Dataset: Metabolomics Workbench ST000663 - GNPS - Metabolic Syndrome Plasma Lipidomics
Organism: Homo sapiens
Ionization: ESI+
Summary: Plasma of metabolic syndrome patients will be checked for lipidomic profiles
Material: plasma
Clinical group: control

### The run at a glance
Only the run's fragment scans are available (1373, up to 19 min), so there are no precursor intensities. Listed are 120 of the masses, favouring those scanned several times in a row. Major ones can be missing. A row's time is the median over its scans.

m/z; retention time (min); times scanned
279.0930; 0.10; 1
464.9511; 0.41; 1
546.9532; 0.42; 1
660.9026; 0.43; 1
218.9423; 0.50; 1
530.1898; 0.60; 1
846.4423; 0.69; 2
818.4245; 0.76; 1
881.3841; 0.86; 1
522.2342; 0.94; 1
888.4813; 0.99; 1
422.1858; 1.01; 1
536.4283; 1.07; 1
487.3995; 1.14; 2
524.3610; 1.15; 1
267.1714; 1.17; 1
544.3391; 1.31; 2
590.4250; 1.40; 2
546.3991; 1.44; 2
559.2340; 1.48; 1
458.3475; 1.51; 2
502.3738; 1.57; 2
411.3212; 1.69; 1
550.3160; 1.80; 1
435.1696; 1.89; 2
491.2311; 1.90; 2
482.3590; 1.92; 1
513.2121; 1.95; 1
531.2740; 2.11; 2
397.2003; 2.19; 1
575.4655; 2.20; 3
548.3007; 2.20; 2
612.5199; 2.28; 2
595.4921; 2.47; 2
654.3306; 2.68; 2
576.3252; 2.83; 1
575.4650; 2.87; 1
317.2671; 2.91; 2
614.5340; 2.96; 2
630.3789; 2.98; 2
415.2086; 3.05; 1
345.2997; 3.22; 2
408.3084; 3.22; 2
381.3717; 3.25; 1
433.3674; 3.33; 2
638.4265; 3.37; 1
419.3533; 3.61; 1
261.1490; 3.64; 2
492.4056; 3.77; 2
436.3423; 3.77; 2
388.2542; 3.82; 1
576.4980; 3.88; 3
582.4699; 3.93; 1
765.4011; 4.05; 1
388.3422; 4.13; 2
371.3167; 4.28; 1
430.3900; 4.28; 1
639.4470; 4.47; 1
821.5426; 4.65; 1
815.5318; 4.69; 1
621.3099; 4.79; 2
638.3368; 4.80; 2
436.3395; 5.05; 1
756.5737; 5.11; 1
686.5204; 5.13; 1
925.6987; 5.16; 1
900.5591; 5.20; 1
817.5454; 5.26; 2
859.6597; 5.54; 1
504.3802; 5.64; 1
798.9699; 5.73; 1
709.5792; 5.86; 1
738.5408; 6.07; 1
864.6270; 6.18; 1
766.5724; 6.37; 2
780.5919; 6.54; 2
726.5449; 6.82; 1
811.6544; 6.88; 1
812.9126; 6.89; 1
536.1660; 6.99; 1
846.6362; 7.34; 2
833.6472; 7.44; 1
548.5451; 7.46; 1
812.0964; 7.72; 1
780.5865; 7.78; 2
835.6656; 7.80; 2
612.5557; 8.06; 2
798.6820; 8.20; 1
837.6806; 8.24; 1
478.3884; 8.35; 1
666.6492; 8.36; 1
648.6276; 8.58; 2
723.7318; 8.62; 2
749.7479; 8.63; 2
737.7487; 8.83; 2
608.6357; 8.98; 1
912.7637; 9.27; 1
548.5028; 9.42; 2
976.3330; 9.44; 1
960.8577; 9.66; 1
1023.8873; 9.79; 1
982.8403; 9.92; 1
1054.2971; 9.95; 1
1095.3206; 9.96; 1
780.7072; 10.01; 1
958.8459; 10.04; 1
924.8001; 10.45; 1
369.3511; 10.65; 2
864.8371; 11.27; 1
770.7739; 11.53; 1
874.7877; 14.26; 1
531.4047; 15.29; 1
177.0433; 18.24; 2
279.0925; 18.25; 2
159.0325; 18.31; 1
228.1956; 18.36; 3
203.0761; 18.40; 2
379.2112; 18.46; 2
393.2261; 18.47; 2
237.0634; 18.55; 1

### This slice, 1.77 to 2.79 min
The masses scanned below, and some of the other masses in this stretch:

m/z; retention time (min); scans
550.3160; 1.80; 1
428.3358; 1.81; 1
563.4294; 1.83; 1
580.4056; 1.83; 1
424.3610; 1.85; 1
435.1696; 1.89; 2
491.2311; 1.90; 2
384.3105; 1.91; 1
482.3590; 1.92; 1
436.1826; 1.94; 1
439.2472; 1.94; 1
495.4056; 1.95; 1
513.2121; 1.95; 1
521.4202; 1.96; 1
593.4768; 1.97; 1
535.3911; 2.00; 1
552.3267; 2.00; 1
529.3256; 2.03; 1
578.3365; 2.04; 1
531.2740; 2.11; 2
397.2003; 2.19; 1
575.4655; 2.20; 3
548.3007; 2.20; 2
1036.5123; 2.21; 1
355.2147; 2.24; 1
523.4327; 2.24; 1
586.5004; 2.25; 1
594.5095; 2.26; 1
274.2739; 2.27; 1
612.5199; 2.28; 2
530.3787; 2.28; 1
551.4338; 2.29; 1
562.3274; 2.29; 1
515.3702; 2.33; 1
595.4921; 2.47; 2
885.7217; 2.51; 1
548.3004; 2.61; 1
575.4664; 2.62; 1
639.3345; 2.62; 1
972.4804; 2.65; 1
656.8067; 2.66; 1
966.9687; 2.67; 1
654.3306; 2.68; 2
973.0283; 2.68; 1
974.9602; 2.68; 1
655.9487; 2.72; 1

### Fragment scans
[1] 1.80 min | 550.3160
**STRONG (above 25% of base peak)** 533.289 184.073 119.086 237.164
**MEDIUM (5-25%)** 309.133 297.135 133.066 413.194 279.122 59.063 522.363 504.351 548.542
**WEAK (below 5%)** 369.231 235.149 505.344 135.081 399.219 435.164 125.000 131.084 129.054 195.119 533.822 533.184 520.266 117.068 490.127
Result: Mass differences fit NH3 to 533.289. Ranked ion formulas (unconfirmed): C33H44NO6+, score 0.62. If C33H44NO6+: fragment formulas: 533.289 C33H41O6+, 413.194 C24H29O6+, 309.133 C16H21O6+, 297.135 C15H21O6+, 279.122 C15H19O5+, 237.164 C18H21+, 235.149 C18H19+, 133.066 C9H9O+, 119.086 C9H11+.

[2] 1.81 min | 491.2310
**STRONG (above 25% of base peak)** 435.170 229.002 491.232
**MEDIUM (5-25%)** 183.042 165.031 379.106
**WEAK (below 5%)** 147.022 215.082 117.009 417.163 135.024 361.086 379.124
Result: Tentative composition C23H41O7P2+. Likely class: Benzene and substituted derivatives.
Assigned peaks: 165.031 = C5H10O4P+; 229.002 = C5H11O6P2+; 379.106 = C15H25O7P2+; 435.170 = C19H33O7P2+ loss of C4H8; 491.232 = precursor

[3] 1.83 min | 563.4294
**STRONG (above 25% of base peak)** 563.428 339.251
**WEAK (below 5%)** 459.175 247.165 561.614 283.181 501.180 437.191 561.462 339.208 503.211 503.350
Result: Tentative composition C32H60NaO6+. Another ion of the same compound would help confirm this.
Assigned peaks: 339.251 = C18H36NaO4+; 563.428 = precursor

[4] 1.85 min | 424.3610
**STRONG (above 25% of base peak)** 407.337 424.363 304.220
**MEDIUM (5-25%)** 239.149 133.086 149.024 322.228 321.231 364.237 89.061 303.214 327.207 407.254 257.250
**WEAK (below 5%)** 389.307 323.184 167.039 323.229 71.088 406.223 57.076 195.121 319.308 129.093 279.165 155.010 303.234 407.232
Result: [M+NH4]+ of C22H46O6; probably Laureth-5, CCCCCCCCCCCCOCCOCCOCCOCCOCCO or a near isomer. Likely class: Organooxygen compounds.
Assigned peaks: 239.149 = C10H23O6+; 407.337 = C22H47O6+ loss of NH3; 424.363 = precursor

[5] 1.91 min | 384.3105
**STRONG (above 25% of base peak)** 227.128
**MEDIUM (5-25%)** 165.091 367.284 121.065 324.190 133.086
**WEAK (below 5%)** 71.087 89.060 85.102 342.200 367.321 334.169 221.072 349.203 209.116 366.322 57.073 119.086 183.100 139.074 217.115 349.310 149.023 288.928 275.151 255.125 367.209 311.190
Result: The ion is C22H42NO4+.
Assigned peaks: 121.065 = C8H9O+; 165.091 = C10H13O2+; 227.128 = C12H19O4+; 367.284 = C22H39O4+ loss of NH3

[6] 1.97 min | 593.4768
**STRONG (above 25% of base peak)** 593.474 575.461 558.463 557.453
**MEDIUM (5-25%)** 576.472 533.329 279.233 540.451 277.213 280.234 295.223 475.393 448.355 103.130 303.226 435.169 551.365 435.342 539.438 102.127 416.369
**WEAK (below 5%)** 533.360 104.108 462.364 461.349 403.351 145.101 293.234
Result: Low-mass fragments fit 145.101 C11H13+, 104.108 C5H14NO+, 102.127 C6H16N+.

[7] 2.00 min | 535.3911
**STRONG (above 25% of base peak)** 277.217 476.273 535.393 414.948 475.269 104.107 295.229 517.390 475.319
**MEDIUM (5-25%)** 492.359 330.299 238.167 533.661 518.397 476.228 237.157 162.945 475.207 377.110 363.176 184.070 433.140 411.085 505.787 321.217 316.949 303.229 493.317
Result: Low-mass fragments fit 104.107 C5H14NO+. Commonly read as 104.107 (choline), though other structures fit.

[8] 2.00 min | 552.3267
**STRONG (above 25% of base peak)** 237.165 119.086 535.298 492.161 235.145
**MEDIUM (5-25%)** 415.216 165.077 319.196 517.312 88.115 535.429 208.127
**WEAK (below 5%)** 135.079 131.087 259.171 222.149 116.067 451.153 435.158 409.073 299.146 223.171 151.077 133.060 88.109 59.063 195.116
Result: Level 4: C24H42N9O6+.
Assigned peaks: 119.086 = C9H11+; 235.145 = C13H19N2O2+; 415.216 = C16H29N7O6+•; 535.298 = C24H39N8O6+ loss of NH3

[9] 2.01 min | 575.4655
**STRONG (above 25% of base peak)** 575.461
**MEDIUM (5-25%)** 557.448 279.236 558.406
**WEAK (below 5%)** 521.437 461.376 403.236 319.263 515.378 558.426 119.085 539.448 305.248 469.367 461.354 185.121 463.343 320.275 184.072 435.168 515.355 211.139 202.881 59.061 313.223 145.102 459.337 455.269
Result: Mass differences fit 2 H2O to 539.448, 3 H2O to 521.437. Low-mass fragments fit 145.102 C11H13+, 119.085 C9H11+, 59.061 C2H7N2+.

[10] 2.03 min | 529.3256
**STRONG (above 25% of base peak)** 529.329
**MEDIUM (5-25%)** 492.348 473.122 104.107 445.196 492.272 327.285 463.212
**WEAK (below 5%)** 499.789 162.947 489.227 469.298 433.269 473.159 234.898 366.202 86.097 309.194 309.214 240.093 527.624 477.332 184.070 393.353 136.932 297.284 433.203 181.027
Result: Low-mass fragments fit 104.107 C5H14NO+, 86.097 C5H12N+. Commonly read as 104.107 (choline), though other structures fit.

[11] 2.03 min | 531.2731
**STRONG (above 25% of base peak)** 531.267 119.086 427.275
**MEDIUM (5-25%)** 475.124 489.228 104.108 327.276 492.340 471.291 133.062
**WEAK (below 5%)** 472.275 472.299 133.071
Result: Mass differences fit C3H6 to 489.228. Low-mass fragments fit 119.086 C9H11+, 104.108 C5H14NO+. Commonly read as 104.108 (choline), though other structures fit.

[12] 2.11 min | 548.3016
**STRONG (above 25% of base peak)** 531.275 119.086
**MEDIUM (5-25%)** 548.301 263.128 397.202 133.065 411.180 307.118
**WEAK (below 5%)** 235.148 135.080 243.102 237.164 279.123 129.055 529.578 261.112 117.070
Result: Ion C33H42NO6+, likely [M+NH4]+ of C33H38O6; structure open.
Assigned peaks: 119.086 = C9H11+; 133.065 = C9H9O+; 263.128 = C15H19O4+; 307.118 = C16H19O6+; 397.202 = C24H29O5+; 411.180 = C24H27O6+; 531.275 = C33H39O6+ loss of NH3; 548.301 = precursor

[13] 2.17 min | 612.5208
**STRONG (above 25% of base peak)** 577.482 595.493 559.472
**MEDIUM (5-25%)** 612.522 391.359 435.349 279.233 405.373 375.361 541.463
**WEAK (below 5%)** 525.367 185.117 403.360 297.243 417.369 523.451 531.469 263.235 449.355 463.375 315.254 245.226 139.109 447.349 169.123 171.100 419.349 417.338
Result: Ion C36H70NO6+, likely [M+NH4]+ of C36H66O6; structure open.
Assigned peaks: 279.233 = C18H31O2+; 375.361 = C26H47O+; 391.359 = C26H47O2+; 405.373 = C27H49O2+; 541.463 = C36H61O3+; 559.472 = C36H63O4+ loss of 2 H2O + NH3; 577.482 = C36H65O5+ loss of H2O + NH3; 595.493 = C36H67O6+ loss of NH3; 612.522 = precursor

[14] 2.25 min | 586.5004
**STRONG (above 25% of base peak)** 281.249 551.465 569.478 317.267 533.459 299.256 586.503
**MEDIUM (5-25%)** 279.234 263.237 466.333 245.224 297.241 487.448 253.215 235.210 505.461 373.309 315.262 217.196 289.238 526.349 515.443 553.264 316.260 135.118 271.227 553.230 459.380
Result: Ion C34H68NO6+, likely [M+NH4]+ of C34H64O6; structure open.
Assigned peaks: 217.196 = C16H25+; 253.215 = C16H29O2+; 263.237 = C18H31O+; 271.227 = C16H31O3+; 279.234 = C18H31O2+; 281.249 = C18H33O2+; 289.238 = C16H33O4+; 297.241 = C18H33O3+; 505.461 = C33H61O3+; 533.459 = C34H61O4+ loss of 2 H2O + NH3; 551.465 = C34H63O5+ loss of H2O + NH3; 569.478 = C34H65O6+ loss of NH3; 586.503 = precursor

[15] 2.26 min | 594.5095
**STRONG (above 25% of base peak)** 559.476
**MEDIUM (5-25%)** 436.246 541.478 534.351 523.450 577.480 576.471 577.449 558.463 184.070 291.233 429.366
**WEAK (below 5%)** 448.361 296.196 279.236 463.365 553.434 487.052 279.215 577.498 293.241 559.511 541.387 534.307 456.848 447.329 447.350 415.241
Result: The ion is C36H68NO5+.
Assigned peaks: 291.233 = C19H31O2+; 523.450 = C36H59O2+; 559.476 = C36H63O4+ loss of H2O + NH3; 577.480 = C36H65O5+ loss of NH3

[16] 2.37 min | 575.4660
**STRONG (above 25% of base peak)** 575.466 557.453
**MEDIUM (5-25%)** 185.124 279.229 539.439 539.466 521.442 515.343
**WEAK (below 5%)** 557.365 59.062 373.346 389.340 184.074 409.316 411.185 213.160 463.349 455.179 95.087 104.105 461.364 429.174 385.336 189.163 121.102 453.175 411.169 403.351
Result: Tentative composition C36H63O5+.

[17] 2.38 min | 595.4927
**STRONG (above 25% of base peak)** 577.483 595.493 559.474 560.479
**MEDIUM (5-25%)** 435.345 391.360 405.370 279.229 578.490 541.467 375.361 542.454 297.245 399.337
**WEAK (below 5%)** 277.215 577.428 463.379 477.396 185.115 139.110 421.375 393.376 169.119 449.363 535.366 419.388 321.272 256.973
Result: Ion C36H67O6+, likely [M+H]+ of C36H66O6; structure open.
Assigned peaks: 375.361 = C26H47O+; 391.360 = C26H47O2+; 435.345 = C27H47O4+; 463.379 = C29H51O4+; 559.474 = C36H63O4+ loss of 2 H2O; 560.479 = C36H64O4+•; 577.483 = C36H65O5+ loss of H2O; 595.493 = precursor

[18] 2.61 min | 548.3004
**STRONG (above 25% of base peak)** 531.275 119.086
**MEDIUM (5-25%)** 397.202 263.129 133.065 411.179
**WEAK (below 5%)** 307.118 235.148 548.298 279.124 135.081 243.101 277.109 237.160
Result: Ion C33H42NO6+, likely [M+NH4]+ of C33H38O6; structure open.
Assigned peaks: 119.086 = C9H11+; 133.065 = C9H9O+; 263.129 = C15H19O4+; 307.118 = C16H19O6+; 397.202 = C24H29O5+; 411.179 = C24H27O6+; 531.275 = C33H39O6+ loss of NH3; 548.298 = precursor

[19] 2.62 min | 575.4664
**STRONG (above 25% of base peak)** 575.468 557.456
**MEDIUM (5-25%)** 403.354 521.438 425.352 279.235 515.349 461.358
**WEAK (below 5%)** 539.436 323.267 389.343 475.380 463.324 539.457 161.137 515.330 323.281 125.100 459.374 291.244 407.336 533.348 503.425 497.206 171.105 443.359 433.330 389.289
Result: Tentative composition C36H63O5+. A better scan would help confirm this.
Assigned peaks: 389.343 = C26H45O2+; 475.380 = C30H51O4+; 521.438 = C36H57O2+ loss of 3 H2O; 557.456 = C36H61O4+ loss of H2O; 575.468 = precursor

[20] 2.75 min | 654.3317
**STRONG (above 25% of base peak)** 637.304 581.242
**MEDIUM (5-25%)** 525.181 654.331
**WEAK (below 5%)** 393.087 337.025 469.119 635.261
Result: [M+NH4]+ of C33H50O8P2; best candidate, uncertain: CC(C)(C)c1ccc(OP2(=O)OCC3(CO2)COP(=O)(Oc2ccc(C(C)(C)C)cc2C(C)(C)C)OC3)c(C(C)(C)C)c1.
Assigned peaks: 393.087 = C15H23O8P2+; 525.181 = C25H35O8P2+; 581.242 = C29H43O8P2+ loss of C4H11N; 637.304 = C33H51O8P2+ loss of NH3; 654.331 = precursor
Ranked candidates for C33H50O8P2 [M+NH4]+: CC(C)(C)c1ccc(OP2(=O)OCC3(CO2)COP(=O)(Oc2ccc(C(C)(C)C)cc2C(C)(C)C)OC3)c(C(C)(C)C)c1, p=63%; not listed, p=37%

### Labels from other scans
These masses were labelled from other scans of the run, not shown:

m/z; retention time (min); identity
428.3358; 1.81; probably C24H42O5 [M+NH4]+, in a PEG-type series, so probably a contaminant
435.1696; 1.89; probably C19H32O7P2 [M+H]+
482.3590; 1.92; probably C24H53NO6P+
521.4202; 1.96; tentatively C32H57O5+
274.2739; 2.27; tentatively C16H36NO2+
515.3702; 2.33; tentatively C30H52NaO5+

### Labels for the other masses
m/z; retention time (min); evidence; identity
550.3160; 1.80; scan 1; unknown
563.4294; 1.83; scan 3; tentatively C32H60NaO6+
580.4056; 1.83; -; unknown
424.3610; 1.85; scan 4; likely Laureth-5 or an isomer, C22H46O6 [M+NH4]+, usually a lab contaminant
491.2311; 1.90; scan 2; tentatively C23H41O7P2+
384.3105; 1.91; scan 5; C22H42NO4+, in a PEG-type series, so probably a contaminant
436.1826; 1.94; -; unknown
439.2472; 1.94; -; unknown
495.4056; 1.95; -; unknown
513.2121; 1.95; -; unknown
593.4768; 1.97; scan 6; unknown
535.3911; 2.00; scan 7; unknown
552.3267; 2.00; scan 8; C24H42N9O6+
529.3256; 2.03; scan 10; unknown
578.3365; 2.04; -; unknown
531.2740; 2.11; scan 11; unknown
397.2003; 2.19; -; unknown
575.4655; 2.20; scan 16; tentatively C36H63O5+
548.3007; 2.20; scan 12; probably C33H38O6 [M+NH4]+
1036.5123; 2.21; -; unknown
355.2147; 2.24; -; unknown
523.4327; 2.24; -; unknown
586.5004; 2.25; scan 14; probably C34H64O6 [M+NH4]+
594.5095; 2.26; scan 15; C36H68NO5+
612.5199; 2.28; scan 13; probably C36H66O6 [M+NH4]+
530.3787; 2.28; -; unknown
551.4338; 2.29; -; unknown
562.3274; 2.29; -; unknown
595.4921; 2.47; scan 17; probably C36H66O6 [M+H]+
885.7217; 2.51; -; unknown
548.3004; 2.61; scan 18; probably C33H38O6 [M+NH4]+
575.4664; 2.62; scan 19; tentatively C36H63O5+
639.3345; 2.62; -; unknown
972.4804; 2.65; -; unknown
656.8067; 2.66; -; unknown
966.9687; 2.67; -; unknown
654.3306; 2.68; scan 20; tentatively CC(C)(C)c1ccc(OP2(=O)OCC3(CO2)COP(=O)(Oc2ccc(C(C)(C)C)cc2C(C)(C)C)OC3)c(C(C)(C)C)c1, C33H50O8P2 [M+NH4]+, usually a lab contaminant
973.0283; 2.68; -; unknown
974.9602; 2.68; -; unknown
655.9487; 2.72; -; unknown